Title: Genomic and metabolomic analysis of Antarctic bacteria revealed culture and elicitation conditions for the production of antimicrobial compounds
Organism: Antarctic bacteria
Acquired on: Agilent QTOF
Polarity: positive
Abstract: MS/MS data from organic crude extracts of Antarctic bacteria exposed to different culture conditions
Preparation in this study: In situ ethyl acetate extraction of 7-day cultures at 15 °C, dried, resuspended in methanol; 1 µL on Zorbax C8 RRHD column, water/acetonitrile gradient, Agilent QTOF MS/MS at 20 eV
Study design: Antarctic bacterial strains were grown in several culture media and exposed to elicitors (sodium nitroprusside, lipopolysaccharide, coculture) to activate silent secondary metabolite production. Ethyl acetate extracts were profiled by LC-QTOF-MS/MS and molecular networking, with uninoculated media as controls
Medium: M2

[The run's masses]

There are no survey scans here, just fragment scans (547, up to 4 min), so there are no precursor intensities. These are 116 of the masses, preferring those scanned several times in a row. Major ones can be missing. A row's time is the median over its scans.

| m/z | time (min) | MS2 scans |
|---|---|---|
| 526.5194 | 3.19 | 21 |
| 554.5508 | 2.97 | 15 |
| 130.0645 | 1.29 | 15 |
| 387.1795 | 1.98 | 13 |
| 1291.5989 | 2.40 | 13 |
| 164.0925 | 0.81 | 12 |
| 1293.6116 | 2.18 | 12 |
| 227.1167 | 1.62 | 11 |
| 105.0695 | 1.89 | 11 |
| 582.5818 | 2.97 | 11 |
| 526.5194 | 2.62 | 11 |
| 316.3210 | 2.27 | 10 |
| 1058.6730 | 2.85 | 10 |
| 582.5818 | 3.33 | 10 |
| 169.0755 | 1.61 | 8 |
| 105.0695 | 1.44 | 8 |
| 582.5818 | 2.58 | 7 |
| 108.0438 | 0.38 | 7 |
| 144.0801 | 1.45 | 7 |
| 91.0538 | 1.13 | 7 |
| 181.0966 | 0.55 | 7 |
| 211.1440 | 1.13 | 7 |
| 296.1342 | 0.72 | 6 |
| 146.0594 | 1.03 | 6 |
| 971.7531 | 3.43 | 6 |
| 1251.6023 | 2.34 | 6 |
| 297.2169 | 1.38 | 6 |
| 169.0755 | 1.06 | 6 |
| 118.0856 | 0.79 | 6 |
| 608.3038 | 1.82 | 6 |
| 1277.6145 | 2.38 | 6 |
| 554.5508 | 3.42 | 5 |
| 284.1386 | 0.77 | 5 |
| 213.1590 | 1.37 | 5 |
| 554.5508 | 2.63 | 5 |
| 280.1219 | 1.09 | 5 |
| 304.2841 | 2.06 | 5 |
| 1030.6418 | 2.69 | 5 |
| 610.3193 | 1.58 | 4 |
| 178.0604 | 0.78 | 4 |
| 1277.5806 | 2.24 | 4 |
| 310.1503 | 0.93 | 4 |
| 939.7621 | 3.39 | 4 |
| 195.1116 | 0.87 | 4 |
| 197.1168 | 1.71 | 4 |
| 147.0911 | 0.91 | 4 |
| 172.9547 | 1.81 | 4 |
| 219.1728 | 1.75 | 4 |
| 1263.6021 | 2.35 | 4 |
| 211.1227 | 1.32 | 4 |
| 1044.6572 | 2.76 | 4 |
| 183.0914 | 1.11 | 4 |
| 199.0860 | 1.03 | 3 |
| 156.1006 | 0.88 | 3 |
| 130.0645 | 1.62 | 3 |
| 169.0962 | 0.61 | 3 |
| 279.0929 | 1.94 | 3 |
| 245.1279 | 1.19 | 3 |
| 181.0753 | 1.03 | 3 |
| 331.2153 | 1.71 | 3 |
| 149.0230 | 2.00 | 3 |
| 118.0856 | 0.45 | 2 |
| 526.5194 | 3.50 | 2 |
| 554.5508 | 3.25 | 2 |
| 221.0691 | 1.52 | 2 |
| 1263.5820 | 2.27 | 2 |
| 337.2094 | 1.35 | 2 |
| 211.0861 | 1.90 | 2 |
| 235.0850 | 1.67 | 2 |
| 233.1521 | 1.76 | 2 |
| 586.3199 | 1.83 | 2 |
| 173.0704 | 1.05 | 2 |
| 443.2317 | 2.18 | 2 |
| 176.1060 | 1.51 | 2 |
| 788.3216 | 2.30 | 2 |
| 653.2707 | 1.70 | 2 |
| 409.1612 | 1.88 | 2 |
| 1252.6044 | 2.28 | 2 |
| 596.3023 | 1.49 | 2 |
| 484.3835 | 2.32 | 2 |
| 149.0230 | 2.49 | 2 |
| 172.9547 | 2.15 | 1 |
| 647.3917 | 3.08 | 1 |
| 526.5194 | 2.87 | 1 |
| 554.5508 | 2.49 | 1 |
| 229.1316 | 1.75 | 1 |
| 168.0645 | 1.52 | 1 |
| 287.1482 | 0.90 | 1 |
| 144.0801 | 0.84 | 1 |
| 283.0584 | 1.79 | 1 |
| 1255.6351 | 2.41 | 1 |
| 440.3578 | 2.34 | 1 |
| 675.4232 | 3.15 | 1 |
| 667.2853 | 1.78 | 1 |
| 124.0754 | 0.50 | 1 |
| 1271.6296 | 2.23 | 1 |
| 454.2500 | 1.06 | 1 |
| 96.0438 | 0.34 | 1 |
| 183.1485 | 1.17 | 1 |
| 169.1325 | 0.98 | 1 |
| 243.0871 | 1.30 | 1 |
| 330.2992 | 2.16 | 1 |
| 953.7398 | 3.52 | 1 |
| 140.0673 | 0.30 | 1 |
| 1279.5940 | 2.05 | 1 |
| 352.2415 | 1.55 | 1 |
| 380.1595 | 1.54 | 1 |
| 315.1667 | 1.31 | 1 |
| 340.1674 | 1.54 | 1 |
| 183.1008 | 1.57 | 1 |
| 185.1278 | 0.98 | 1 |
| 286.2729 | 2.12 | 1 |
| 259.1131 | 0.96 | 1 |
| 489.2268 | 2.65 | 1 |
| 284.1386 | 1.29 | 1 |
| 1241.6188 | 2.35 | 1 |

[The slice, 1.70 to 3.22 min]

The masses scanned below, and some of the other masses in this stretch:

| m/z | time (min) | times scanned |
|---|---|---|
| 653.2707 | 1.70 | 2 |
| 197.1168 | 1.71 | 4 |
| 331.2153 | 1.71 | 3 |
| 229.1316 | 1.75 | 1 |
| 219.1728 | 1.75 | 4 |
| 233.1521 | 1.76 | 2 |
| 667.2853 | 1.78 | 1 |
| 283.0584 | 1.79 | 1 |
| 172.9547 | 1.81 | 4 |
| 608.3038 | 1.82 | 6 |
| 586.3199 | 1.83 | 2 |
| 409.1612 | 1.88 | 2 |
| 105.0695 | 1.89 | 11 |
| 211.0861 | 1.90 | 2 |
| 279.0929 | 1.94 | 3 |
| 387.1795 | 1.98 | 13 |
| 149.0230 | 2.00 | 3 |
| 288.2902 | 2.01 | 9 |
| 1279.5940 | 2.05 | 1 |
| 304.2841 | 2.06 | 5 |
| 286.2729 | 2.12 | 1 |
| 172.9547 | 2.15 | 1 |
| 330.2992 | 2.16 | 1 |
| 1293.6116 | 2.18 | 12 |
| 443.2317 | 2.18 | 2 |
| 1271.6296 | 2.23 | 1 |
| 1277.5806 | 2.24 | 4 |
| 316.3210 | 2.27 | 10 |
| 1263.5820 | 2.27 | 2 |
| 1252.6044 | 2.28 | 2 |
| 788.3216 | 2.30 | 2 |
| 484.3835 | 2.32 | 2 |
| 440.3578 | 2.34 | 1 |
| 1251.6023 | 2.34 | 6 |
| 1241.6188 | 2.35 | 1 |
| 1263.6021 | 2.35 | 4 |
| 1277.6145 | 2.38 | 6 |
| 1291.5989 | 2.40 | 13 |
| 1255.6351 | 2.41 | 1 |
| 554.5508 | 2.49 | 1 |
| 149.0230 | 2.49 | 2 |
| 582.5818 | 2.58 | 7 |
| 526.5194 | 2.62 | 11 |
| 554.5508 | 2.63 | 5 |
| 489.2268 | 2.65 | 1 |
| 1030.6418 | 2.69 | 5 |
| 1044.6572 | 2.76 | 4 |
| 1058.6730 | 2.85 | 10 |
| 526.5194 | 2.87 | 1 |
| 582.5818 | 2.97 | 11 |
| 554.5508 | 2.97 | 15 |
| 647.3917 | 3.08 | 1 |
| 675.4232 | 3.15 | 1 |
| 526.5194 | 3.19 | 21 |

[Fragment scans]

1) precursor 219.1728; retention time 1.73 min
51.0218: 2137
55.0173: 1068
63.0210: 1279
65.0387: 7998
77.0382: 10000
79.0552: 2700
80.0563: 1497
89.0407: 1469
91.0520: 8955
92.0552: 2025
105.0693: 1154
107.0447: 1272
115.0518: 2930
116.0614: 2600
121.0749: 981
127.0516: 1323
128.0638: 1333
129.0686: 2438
Composition C15H23O+; not identified further. A better scan would help confirm this. Estimated probability 0.95.
Peaks: 51.0218 = C4H3+ | 55.0173 = C3H3O+ | 65.0387 = C5H5+ | 77.0382 = C6H5+ | 79.0552 = C6H7+ | 105.0693 = C8H9+

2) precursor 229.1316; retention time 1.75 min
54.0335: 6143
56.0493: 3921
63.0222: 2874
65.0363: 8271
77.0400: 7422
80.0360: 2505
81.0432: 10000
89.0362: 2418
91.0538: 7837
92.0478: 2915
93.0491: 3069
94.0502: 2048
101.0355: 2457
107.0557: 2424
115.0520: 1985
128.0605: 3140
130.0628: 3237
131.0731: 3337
Tentative composition C14H17N2O+. A better scan would help confirm this.

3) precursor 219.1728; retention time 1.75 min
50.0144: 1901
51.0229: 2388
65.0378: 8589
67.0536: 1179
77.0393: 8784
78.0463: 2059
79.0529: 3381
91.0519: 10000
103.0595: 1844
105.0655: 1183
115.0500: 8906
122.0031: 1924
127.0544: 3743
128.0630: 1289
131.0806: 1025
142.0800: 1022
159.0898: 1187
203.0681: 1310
Composition C15H23O+; not identified further. A better scan would help confirm this. Much of the strong signal is not assigned to this ion.

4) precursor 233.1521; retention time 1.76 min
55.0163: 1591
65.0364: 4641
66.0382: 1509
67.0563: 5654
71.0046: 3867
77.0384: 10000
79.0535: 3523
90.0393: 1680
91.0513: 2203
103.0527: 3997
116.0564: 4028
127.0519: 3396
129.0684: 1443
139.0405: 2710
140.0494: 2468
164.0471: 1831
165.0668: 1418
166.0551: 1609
Tentative composition C15H21O2+. Much of the strong signal is not assigned to this ion.

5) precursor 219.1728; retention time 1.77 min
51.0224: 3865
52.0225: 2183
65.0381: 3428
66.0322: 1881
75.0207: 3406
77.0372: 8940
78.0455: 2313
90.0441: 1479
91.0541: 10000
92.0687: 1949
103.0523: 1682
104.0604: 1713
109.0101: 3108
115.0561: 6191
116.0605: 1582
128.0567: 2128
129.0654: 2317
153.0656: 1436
C15H23O+; most likely C15H22O as [M+H]+. No structure assigned. A better scan would help confirm this. Estimated probability 0.75.
Peaks: 51.0224 = C4H3+ | 65.0381 = C5H5+ | 77.0372 = C6H5+ | 91.0541 = C7H7+ | 103.0523 = C8H7+

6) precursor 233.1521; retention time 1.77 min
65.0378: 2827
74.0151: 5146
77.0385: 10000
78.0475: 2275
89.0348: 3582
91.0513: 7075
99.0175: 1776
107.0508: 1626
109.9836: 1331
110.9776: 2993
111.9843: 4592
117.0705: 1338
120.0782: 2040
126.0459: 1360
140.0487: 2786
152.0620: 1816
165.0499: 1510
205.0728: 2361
Tentative composition C15H21O2+. Much of the strong signal is not assigned to this ion.

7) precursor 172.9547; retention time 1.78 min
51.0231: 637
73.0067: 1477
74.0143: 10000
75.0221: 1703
Likely inorganic or metal-containing ion. A better scan would help confirm this. Estimated probability 0.73.

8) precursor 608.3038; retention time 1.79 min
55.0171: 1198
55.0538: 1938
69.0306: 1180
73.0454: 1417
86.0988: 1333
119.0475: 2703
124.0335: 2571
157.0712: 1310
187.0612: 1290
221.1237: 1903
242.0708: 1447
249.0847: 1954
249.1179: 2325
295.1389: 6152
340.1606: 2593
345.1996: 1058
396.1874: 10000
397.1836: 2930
Low-mass fragments fit 55.0538 C4H7+, 55.0171 C3H3O+. Formula: undetermined. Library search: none.

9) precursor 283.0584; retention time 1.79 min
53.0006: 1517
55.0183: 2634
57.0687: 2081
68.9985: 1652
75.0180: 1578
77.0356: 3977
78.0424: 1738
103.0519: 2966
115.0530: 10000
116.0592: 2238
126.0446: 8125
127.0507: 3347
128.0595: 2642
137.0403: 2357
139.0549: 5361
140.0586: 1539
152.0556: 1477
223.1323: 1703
Composition C16H11O5+; not identified further.

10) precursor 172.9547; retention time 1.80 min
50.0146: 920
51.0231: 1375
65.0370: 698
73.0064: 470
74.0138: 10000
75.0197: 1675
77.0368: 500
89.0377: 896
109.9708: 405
Likely inorganic or metal-containing ion. A better scan would help confirm this. Estimated probability 0.75.

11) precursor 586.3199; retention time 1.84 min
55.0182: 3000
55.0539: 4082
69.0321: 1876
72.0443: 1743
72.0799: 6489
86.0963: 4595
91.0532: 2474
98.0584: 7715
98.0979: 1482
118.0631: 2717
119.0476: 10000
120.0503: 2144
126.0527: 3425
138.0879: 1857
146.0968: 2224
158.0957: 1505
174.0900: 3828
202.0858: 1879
Low-mass fragments fit 146.0968 C10H12N+, 86.0963 C5H12N+, 72.0799 C4H10N+, 72.0443 C3H6NO+, 55.0539 C4H7+, 55.0182 C3H3O+. Often a marker: 86.0963 (leucine or isoleucine immonium); isomers are possible. Formula: undetermined. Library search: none.

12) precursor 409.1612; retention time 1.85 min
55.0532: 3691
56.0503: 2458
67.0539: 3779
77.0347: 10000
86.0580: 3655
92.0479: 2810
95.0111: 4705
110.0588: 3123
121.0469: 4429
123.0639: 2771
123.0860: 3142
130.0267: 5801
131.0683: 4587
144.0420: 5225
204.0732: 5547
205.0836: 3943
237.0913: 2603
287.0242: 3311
Low-mass fragments fit 56.0503 C3H6N+, 55.0532 C4H7+. Formula: undetermined. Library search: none.

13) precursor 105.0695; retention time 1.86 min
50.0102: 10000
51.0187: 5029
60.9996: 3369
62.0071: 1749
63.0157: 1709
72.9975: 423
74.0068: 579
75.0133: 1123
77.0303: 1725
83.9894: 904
Composition C8H9+; not identified further. Much of the strong signal is not assigned to this ion.

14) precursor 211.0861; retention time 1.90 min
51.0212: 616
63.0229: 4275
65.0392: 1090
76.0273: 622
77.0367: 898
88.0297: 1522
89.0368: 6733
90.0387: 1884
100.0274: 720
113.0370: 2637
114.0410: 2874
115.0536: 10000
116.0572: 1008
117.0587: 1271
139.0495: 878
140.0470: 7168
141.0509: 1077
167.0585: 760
C13H11N2O+; most likely C13H10N2O as [M+H]+. No structure assigned. Estimated probability 0.87.
Peaks: 51.0212 = C4H3+ | 63.0229 = C5H3+ | 65.0392 = C5H5+ | 77.0367 = C6H5+ | 89.0368 = C7H5+ | 113.0370 = C9H5+ | 115.0536 = C9H7+ | 167.0585 = C11H7N2+

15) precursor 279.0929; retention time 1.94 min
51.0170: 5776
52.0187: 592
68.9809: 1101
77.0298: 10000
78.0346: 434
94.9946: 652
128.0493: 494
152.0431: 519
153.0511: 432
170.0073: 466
Tentative composition C8H15N4O7+. A better scan would help confirm this. Much of the strong signal is not assigned to this ion.

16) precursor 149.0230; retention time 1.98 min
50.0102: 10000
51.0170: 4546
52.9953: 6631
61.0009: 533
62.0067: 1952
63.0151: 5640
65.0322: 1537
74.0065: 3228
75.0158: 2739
Tentative composition C8H5O3+. Much of the strong signal is not assigned to this ion.

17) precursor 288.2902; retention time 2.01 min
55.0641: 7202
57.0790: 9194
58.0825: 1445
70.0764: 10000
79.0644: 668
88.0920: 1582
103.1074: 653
Composition C17H38NO2+; not identified further. A better scan would help confirm this. Much of the strong signal is not assigned to this ion.

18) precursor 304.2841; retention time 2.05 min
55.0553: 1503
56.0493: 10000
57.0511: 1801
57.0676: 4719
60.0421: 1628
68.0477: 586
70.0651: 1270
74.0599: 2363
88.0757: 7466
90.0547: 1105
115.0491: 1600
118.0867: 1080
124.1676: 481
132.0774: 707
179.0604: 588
C17H38NO3+; most likely C17H37NO3 as [M+H]+. No structure assigned. Estimated probability 0.74.
Peaks: 55.0553 = C4H7+ | 56.0493 = C3H6N+ | 68.0477 = C4H6N+ | 70.0651 = C4H8N+ | 74.0599 = C3H8NO+ | 88.0757 = C4H10NO+ | 90.0547 = C3H8NO2+ | 118.0867 = C5H12NO2+
Structure candidates for C17H37NO3 [M+H]+, most likely first: N,N-bis(2-hydroxyethyl)tridecan-1-amine oxide, CCCCCCCCCCCCC[N+]([O-])(CCO)CCO (12%) | CCCCCCCCCCCC[N+]([O-])(CCO)CCCO (in silico) (3%) | none of these (85%)

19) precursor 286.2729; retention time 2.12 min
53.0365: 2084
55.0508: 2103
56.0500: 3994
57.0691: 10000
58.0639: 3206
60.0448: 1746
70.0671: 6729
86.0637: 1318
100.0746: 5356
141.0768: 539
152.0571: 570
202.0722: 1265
Composition C17H36NO2+; not identified further. Estimated probability 1.00.
Peaks: 56.0500 = C3H6N+ | 57.0691 = C4H9+ | 58.0639 = C3H8N+ | 60.0448 = C2H6NO+ | 100.0746 = C5H10NO+

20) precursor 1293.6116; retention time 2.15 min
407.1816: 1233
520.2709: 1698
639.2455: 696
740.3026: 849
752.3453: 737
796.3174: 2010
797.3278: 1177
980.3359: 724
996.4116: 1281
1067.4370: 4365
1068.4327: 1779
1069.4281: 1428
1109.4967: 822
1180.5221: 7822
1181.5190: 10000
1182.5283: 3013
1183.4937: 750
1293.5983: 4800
Tentatively Actinomycin X0(beta), Cc1c2oc3c(C)ccc(C(=O)NC4C(=O)NC(C(C)C)C(=O)N5CCCC5C(=O)N(C)CC(=O)N(C)C(C(C)C)C(=O)OC4C)c3nc-2c(C(=O)NC2C(=O)NC(C(C)C)C(=O)N3CC(O)CC3C(=O)N(C)CC(=O)N(C)C(C(C)C)C(=O)OC2C)c(N)c1=O or a related isomer (C62H86N12O17, [M+Na]+). Estimated probability 0.53.
Structure candidates for C62H86N12O17 [M+Na]+, most likely first: Actinomycin X0(beta), Cc1c2oc3c(C)ccc(C(=O)NC4C(=O)NC(C(C)C)C(=O)N5CCCC5C(=O)N(C)CC(=O)N(C)C(C(C)C)C(=O)OC4C)c3nc-2c(C(=O)NC2C(=O)NC(C(C)C)C(=O)N3CC(O)CC3C(=O)N(C)CC(=O)N(C)C(C(C)C)C(=O)OC2C)c(N)c1=O (21%) | Cc1c2oc3c(C)ccc(C(=O)NC4C(=O)NC(C(C)C)C(=O)N5CC(O)CC5C(=O)N(C)CC(=O)N(C)C(C(C)C)C(=O)OC4C)c3nc-2c(C(=O)NC2C(=O)NC(C(C)C)C(=O)N3CCCC3C(=O)N(C)CC(=O)N(C)C(C(C)C)C(=O)OC2C)c(N)c1=O (7%) | none of these (72%)

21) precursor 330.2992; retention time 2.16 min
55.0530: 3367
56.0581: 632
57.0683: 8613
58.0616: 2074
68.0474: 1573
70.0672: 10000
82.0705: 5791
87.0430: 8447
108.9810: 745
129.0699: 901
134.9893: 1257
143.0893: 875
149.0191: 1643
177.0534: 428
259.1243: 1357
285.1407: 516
Composition C19H40NO3+; not identified further. A better scan would help confirm this. Much of the strong signal is not assigned to this ion.

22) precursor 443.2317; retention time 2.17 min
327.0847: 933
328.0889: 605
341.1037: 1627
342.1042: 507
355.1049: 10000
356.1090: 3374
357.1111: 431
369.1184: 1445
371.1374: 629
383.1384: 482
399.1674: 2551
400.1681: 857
Composition C28H31N2O3+; not identified further. Much of the strong signal is not assigned to this ion.

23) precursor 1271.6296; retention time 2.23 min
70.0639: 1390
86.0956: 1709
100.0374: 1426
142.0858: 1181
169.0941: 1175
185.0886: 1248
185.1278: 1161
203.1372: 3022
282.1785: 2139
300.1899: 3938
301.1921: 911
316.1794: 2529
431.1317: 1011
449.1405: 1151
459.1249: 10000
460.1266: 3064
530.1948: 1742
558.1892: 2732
Appears at about the same time as scan 20, and together they fit one molecule, C62H86N12O17, as [M+Na]+ there and [M+H]+ here. That would make the ion C62H87N12O17+.
Peaks: 70.0639 = C4H8N+ | 86.0956 = C5H12N+ | 142.0858 = C7H12NO2+ | 185.1278 = C9H17N2O2+
Structure candidates for C62H86N12O17 [M+H]+, most likely first: Cc1c2oc3c(C)ccc(C(=O)NC4C(=O)NC(C(C)C)C(=O)N5CC(O)CC5C(=O)N(C)CC(=O)N(C)C(C(C)C)C(=O)OC4C)c3nc-2c(C(=O)NC2C(=O)NC(C(C)C)C(=O)N3CCCC3C(=O)N(C)CC(=O)N(C)C(C(C)C)C(=O)OC2C)c(N)c1=O (10%) | Actinomycin X0(beta), Cc1c2oc3c(C)ccc(C(=O)NC4C(=O)NC(C(C)C)C(=O)N5CCCC5C(=O)N(C)CC(=O)N(C)C(C(C)C)C(=O)OC4C)c3nc-2c(C(=O)NC2C(=O)NC(C(C)C)C(=O)N3CC(O)CC3C(=O)N(C)CC(=O)N(C)C(C(C)C)C(=O)OC2C)c(N)c1=O (9%) | Cc1c2oc3c(C)c(O)c(N)c(C(=O)NC4C(=O)NC(C(C)C)C(=O)N5CCCC5C(=O)N(C)CC(=O)N(C)C(C(C)C)C(=O)OC4C)c3nc-2c(C(=O)NC2C(=O)NC(C(C)C)C(=O)N3CCCC3C(=O)N(C)CC(=O)N(C)C(C(C)C)C(=O)OC2C)cc1=O (4%) | none of these (77%)

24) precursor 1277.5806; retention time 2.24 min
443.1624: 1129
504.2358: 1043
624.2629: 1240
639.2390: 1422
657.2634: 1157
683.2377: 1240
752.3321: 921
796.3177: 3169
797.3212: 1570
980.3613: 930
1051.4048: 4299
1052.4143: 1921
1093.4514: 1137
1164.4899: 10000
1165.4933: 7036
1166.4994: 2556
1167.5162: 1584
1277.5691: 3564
Tentative composition C61H82N12NaO17+. Estimated probability 0.59.

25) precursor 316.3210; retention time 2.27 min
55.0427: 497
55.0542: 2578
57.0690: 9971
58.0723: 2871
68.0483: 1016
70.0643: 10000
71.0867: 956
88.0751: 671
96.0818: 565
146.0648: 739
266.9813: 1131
Tentatively 2-[2-hydroxyethyl(pentadecyl)amino]ethanol, CCCCCCCCCCCCCCCN(CCO)CCO or a related isomer (C19H41NO2, [M+H]+). Estimated probability 0.55.
Peaks: 55.0542 = C4H7+ | 57.0690 = C4H9+ | 68.0483 = C4H6N+ | 70.0643 = C4H8N+ | 71.0867 = C5H11+ | 88.0751 = C4H10NO+ | 96.0818 = C6H10N+

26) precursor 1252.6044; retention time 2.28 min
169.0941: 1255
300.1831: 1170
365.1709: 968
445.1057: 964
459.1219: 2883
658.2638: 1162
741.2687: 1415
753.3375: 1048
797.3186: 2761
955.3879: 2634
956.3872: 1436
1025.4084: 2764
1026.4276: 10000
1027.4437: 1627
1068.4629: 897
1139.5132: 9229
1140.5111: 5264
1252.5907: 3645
C60H84N12NaO16+; most likely C60H84N12O16 as [M+Na]+. No structure assigned. The selected precursor is its M+1 isotope peak. Estimated probability 0.71.

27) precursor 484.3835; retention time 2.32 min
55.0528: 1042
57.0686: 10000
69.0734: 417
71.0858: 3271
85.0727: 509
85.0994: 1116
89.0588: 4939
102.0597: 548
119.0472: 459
Tentatively CCCCCCCCCCOCCOCCOCCOCCOCCOCCOCCO or a related isomer (C24H50O8, [M+NH4]+). Estimated probability 0.50. Class: Organooxygen compounds.
Peaks: 55.0528 = C4H7+ | 57.0686 = C4H9+ | 71.0858 = C5H11+ | 85.0994 = C6H13+ | 89.0588 = C4H9O2+ | 119.0472 = C8H7O+

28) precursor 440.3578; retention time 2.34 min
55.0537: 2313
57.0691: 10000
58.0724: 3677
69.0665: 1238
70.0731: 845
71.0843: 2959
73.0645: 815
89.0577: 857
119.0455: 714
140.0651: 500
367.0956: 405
C22H50NO7+; most likely C22H46O7 as [M+NH4]+. No structure assigned. Estimated probability 0.82.
Peaks: 55.0537 = C4H7+ | 57.0691 = C4H9+ | 71.0843 = C5H11+ | 73.0645 = C4H9O+
Structure candidates for C22H46O7 [M+NH4]+, most likely first: CCCCCCCCCCOCCOCCOCCOCCOCCOCCO (50%) | none of these (50%)

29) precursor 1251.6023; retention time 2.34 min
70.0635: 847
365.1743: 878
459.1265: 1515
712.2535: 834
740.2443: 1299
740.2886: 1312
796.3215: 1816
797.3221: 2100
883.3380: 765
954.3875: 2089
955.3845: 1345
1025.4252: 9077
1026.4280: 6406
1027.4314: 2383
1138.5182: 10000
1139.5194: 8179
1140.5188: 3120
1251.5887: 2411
C60H84N12NaO16+; most likely C60H84N12O16 as [M+Na]+. No structure assigned. Estimated probability 0.75.
Peaks: 70.0635 = C4H8N+ | 1251.5887 = C60H84N12NaO16+ precursor
Structure candidates for C60H84N12O16 [M+Na]+, most likely first: Actinomycin D4, CC1=C2Oc3c(C)ccc(C(=O)NC4C(=O)NC(C)C(=O)N5CCCC5C(=O)N(C)CC(=O)N(C)C(C(C)C)C(=O)OC4C)c3NC2C(C(=O)NC2C(=O)NC(C(C)C)C(=O)N3CCCC3C(=O)N(C)CC(=O)N(C)C(C(C)C)C(=O)OC2C)=C(N)C1=O (7%) | Cc1c2oc3c(C)ccc(C(=O)NC4C(=O)NC(C(C)C)C(=O)N(C)CC(=O)N(C)CC(=O)N(C)C(C(C)C)C(=O)OC4C)c3nc-2c(C(=O)NC2C(=O)NC(C(C)C)C(=O)N3CCCC3C(=O)N(C)CC(=O)N(C)C(C(C)C)C(=O)OC2C)c(N)c1=O (5%) | Cc1c2oc3c(C)ccc(C(=O)NC4C(=O)NC(C(C)C)C(=O)N5CCCC5C(=O)N(C)CC(=O)N(C)C(C(C)C)C(=O)OC4C)c3nc-2c(C(=O)NC2CC(C)OC(=O)C(C(C)C)N(C)C(=O)N(C)C(=O)CN(C)C(=O)C(C(C)C)NC2=O)c(N)c1=O (5%) | Actinomycin F9, Cc1c2oc3c(C)ccc(C(=O)NC4C(O)=NC(C(C)C)C(=O)N5CCCC5C(=O)N(C)CC(=O)N(C)C(C(C)C)C(=O)OC4C)c3nc-2c(C(=O)NC2C(O)=NC(C(C)C)C(=O)N(C)CC(=O)N(C)CC(=O)N(C)C(C(C)C)C(=O)OC2C)c(N)c1=O (4%) | none of these (79%)

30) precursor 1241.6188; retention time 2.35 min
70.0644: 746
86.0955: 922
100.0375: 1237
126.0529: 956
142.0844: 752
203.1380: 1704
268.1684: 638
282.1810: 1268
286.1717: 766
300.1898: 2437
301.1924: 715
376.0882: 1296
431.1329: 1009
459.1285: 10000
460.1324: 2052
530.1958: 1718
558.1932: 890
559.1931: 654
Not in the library, but it fragments like Actinomycin D (Cc1c2oc3c(C)ccc(C(O)=NC4C(O)=NC(C(C)C)C(=O)N5CCCC5C(=O)N(C)CC(=O)N(C)C(C(C)C)C(=O)OC4C)c3nc-2c(C(O)=NC2C(O)=NC(C(C)C)C(=O)N3CCCC3C(=O)N(C)CC(=O)N(C)C(C(C)C)C(=O)OC2C)c(N)c1=O) offset by -14.0157 = -CH2. Ion C61H85N12O16+, neutral C61H84N12O16. Suggests one CH2 fewer (demethylated form or lower homolog). Treat the relationship as a lead only.
Peaks: 203.1380 = C9H19N2O3+ | 268.1684 = C18H22NO+ | 282.1810 = C14H24N3O3+

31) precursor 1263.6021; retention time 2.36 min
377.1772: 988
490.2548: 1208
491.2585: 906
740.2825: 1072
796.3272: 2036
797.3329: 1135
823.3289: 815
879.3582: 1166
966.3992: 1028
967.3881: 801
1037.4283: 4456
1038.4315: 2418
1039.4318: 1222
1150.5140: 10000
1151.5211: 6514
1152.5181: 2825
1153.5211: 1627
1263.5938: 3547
C61H84N12NaO16+; most likely C61H84N12O16 as [M+Na]+. No structure assigned. Estimated probability 0.84.
Structure candidates for C61H84N12O16 [M+Na]+, most likely first: Cc1c2oc3c(C)ccc(C(=O)NC4C(=O)NC(C(C)C)C(=O)N5CCCC5C(=O)N(C)CC(=O)N(C)C(C(C)C)C(=O)OC4C)c3nc-2c(C(=O)NC2C(=O)NC(C(C)C)C(=O)N3CCC3C(=O)N(C)CC(=O)N(C)C(C(C)C)C(=O)OC2C)c(N)c1=O (23%) | Azetomycin I, Cc1c2oc3c(C)ccc(C(=O)NC4C(O)=NC(C(C)C)C(=O)N5CCC5C(=O)N(C)CC(=O)N(C)C(C(C)C)C(=O)OC4C)c3nc-2c(C(=O)NC2C(O)=NC(C(C)C)C(=O)N3CCCC3C(=O)N(C)CC(=O)N(C)C(C(C)C)C(=O)OC2C)c(N)c1=O (5%) | Actinomycin Do, Cc1c2oc3c(C)ccc(C(=O)NC4C(O)=NC(C(C)C)C(=O)N5CCCC5C(=O)N(C)CC(=O)N(C)C(C(C)C)C(=O)OC4C)c3nc-2c(C(=O)NC2C(O)=NC(C(C)C)C(=O)N3CCCC3C(O)=NCC(=O)N(C)C(C(C)C)C(=O)OC2C)c(N)c1=O (4%) | none of these (68%)

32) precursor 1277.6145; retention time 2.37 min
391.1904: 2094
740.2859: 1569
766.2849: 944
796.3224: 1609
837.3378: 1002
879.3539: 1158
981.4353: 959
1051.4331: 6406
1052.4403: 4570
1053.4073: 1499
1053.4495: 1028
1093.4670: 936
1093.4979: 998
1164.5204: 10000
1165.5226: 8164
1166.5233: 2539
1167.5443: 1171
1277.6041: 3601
C62H86N12NaO16+; most likely C62H86N12O16 as [M+Na]+. No structure assigned. Estimated probability 0.90.
Structure candidates for C62H86N12O16 [M+Na]+, most likely first: Actinomycin D, Cc1c2oc3c(C)ccc(C(=O)NC4C(=O)NC(C(C)C)C(=O)N5CCCC5C(=O)N(C)CC(=O)N(C)C(C(C)C)C(=O)OC4C)c3nc-2c(C(=O)NC2C(=O)NC(C(C)C)C(=O)N3CCCC3C(=O)N(C)CC(=O)N(C)C(C(C)C)C(=O)OC2C)c(N)c1=O (16%) | Cc1c2oc3c(C)ccc(C(=O)OC(C)C4NC(=O)C(C(C)C)N(C)C(=O)CN(C)C(=O)C5CCCN5C(=O)C(C(C)C)NC4=O)c3nc-2c(C(=O)OC(C)C2NC(=O)C(C(C)C)N(C)C(=O)CN(C)C(=O)C3CCCN3C(=O)C(C(C)C)NC2=O)c(N)c1=O (9%) | Cc1c2oc3c(C)ccc(C(=O)NC4C(=O)NC(C(C)C)C(=O)N5CCCC5C(=O)N(C)CC(=O)N(C)C(C(C)C)C(=O)OC4C)c3nc-2c(C(=O)NC2C(=O)CC2OC(=O)C(C(C)C)N(C)C(=O)CN(C)C(=O)C2CCCN2C(=O)C(N)C(C)C)c(N)c1=O (6%) | Actinomycin D-CD, CCC(C)C1NC(=O)C(NC(=O)c2cccc3oc4c(C)c(=O)c(N)c(C(=O)NC5C(=O)NC(C(C)C)C(=O)N6CCCC6C(=O)N(C)CC(=O)N(C)C(C(C)C)C(=O)OC5C)c-4nc23)C(C)OC(=O)C(C(C)C)N(C)C(=O)CN(C)C(=O)C2CCCN2C1=O (5%) | none of these (64%)

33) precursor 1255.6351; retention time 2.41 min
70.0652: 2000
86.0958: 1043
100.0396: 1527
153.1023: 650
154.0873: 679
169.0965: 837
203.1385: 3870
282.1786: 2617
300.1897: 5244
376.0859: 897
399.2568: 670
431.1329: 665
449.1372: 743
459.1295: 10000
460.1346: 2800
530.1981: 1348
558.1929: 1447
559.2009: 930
Elutes with scan 32, and the two masses fit one molecule, C62H86N12O16, as [M+Na]+ there and [M+H]+ here. So this ion is probably C62H87N12O16+.
Peaks: 70.0652 = C4H8N+ | 86.0958 = C5H12N+ | 100.0396 = C4H6NO2+ | 153.1023 = C8H13N2O+ | 154.0873 = C8H12NO2+ | 169.0965 = C8H13N2O2+ | 203.1385 = C9H19N2O3+
Structure candidates for C62H86N12O16 [M+H]+, most likely first: Actinomycin D, Cc1c2oc3c(C)ccc(C(=O)NC4C(=O)NC(C(C)C)C(=O)N5CCCC5C(=O)N(C)CC(=O)N(C)C(C(C)C)C(=O)OC4C)c3nc-2c(C(=O)NC2C(=O)NC(C(C)C)C(=O)N3CCCC3C(=O)N(C)CC(=O)N(C)C(C(C)C)C(=O)OC2C)c(N)c1=O (23%) | Cc1c2oc3c(C)ccc(C(N)=O)c3nc-2c(C(=O)N(C2C(=O)NC(C(C)C)C(=O)N3CCCC3C(=O)N(C)CC(=O)N(C)C(C(C)C)C(=O)OC2C)C2C(=O)NC(C(C)C)C(=O)N3CCCC3C(=O)N(C)CC(=O)N(C)C(C(C)C)C(=O)OC2C)c(N)c1=O (7%) | Cc1c2nc3c(C)ccc(C(=O)NC4C(=O)NC(C(C)C)C(=O)N5CCCC5C(=O)N(C)CC(=O)N(C)C(C(C)C)C(=O)OC4C)c3oc-2c(C(=O)NC2C(=O)NC(C(C)C)C(=O)N3CCCC3C(=O)N(C)CC(=O)N(C)C(C(C)C)C(=O)OC2C)c(=O)c1N (6%) | Cc1c2oc3c(C)ccc(C(=O)NC4C(=O)NC(C(C)C)C(=O)N5CCCC5C(=O)N(C)CC(=O)N(C)C(C(C)C)C(=O)OC4C)c3nc-2c(C(=O)NC2C(=O)CC2OC(=O)C(C(C)C)N(C)C(=O)CN(C)C(=O)C2CCCN2C(=O)C(N)C(C)C)c(N)c1=O (5%) | none of these (59%)

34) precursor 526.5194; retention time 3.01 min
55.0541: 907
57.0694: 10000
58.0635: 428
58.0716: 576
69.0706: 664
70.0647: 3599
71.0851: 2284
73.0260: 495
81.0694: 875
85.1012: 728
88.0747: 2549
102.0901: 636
Composition C33H68NO3+; not identified further. Estimated probability 0.96.
Peaks: 55.0541 = C4H7+ | 57.0694 = C4H9+ | 69.0706 = C5H9+ | 71.0851 = C5H11+ | 81.0694 = C6H9+ | 85.1012 = C6H13+

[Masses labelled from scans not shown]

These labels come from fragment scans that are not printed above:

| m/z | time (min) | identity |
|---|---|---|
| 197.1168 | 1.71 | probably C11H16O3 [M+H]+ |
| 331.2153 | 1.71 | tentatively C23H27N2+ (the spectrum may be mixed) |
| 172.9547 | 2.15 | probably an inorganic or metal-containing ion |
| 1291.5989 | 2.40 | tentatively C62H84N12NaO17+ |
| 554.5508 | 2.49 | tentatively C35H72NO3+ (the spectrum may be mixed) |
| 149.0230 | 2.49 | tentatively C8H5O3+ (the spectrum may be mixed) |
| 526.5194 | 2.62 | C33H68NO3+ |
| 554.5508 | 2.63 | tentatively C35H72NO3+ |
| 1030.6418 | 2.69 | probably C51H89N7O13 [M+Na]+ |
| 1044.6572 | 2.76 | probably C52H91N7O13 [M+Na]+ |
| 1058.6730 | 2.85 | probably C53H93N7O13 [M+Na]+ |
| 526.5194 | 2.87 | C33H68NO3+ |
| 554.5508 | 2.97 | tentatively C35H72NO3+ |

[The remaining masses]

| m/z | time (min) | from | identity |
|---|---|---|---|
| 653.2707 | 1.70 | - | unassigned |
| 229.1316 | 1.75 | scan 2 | tentatively C14H17N2O+ |
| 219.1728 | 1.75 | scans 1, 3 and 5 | probably C15H22O [M+H]+ |
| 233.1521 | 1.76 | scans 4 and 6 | tentatively C15H21O2+ (the spectrum may be mixed) |
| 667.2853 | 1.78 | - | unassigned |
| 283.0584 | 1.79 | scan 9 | probably C16H11O5+ |
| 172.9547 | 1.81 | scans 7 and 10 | probably an inorganic or metal-containing ion |
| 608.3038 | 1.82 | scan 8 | unassigned |
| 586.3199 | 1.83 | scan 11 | unassigned |
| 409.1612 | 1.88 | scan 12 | unassigned |
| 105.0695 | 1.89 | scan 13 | probably C8H9+ (the spectrum may be mixed) |
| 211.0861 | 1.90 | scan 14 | probably C13H10N2O [M+H]+ |
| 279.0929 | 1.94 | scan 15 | tentatively C8H15N4O7+ (the spectrum may be mixed) |
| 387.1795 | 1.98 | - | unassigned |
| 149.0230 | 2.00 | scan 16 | tentatively C8H5O3+ (the spectrum may be mixed) |
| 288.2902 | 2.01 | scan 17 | probably C17H38NO2+ (the spectrum may be mixed) |
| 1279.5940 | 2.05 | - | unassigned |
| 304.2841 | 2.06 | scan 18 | probably C17H37NO3 [M+H]+ |
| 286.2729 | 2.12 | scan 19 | C17H36NO2+ |
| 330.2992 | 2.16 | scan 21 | probably C19H40NO3+ (the spectrum may be mixed) |
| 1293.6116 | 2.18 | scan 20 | tentatively Actinomycin X0(beta) or an isomer, C62H86N12O17 [M+Na]+ |
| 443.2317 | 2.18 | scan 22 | probably C28H31N2O3+ (the spectrum may be mixed) |
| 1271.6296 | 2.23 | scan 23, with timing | probably [M+H]+ of the molecule that gives 1293.6116 (tentatively Actinomycin X0(beta) or an isomer) |
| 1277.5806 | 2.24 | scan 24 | tentatively C61H82N12NaO17+ |
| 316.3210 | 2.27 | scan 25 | tentatively 2-[2-hydroxyethyl(pentadecyl)amino]ethanol or an isomer, C19H41NO2 [M+H]+, usually a lab contaminant |
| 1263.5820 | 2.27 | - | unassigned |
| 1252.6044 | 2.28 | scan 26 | perhaps an isotope peak of C60H84N12NaO16+ |
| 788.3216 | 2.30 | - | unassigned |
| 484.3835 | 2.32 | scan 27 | tentatively CCCCCCCCCCOCCOCCOCCOCCOCCOCCOCCO or an isomer, C24H50O8 [M+NH4]+, usually a lab contaminant |
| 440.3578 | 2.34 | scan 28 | probably C22H46O7 [M+NH4]+ |
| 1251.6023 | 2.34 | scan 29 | probably C60H84N12O16 [M+Na]+ |
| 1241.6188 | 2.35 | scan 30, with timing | probably [M+H]+ of the molecule that gives 1263.6021 (C61H84N12O16) |
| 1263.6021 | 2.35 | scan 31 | probably C61H84N12O16 [M+Na]+ |
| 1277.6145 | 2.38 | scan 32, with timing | probably [M+Na]+ of the molecule that gives 1255.6351 (C62H86N12O16) |
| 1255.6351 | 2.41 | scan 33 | probably C62H86N12O16 [M+H]+ |
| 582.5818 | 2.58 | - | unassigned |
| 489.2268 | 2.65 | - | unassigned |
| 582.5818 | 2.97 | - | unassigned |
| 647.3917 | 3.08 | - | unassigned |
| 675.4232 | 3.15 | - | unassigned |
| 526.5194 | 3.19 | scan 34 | C33H68NO3+ |

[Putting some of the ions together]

- At 2.18 min, 2 masses probably come from one molecule, tentatively Actinomycin X0(beta) or an isomer (C62H86N12O17): 1293.6116 [M+Na]+ and 1271.6296 [M+H]+.
- At 2.35 min, 2 masses probably come from one molecule, C61H84N12O16: 1263.6021 [M+Na]+ and 1241.6188 [M+H]+.
- At 2.41 min, 2 masses probably come from one molecule, C62H86N12O16: 1255.6351 [M+H]+ and 1277.6145 [M+Na]+.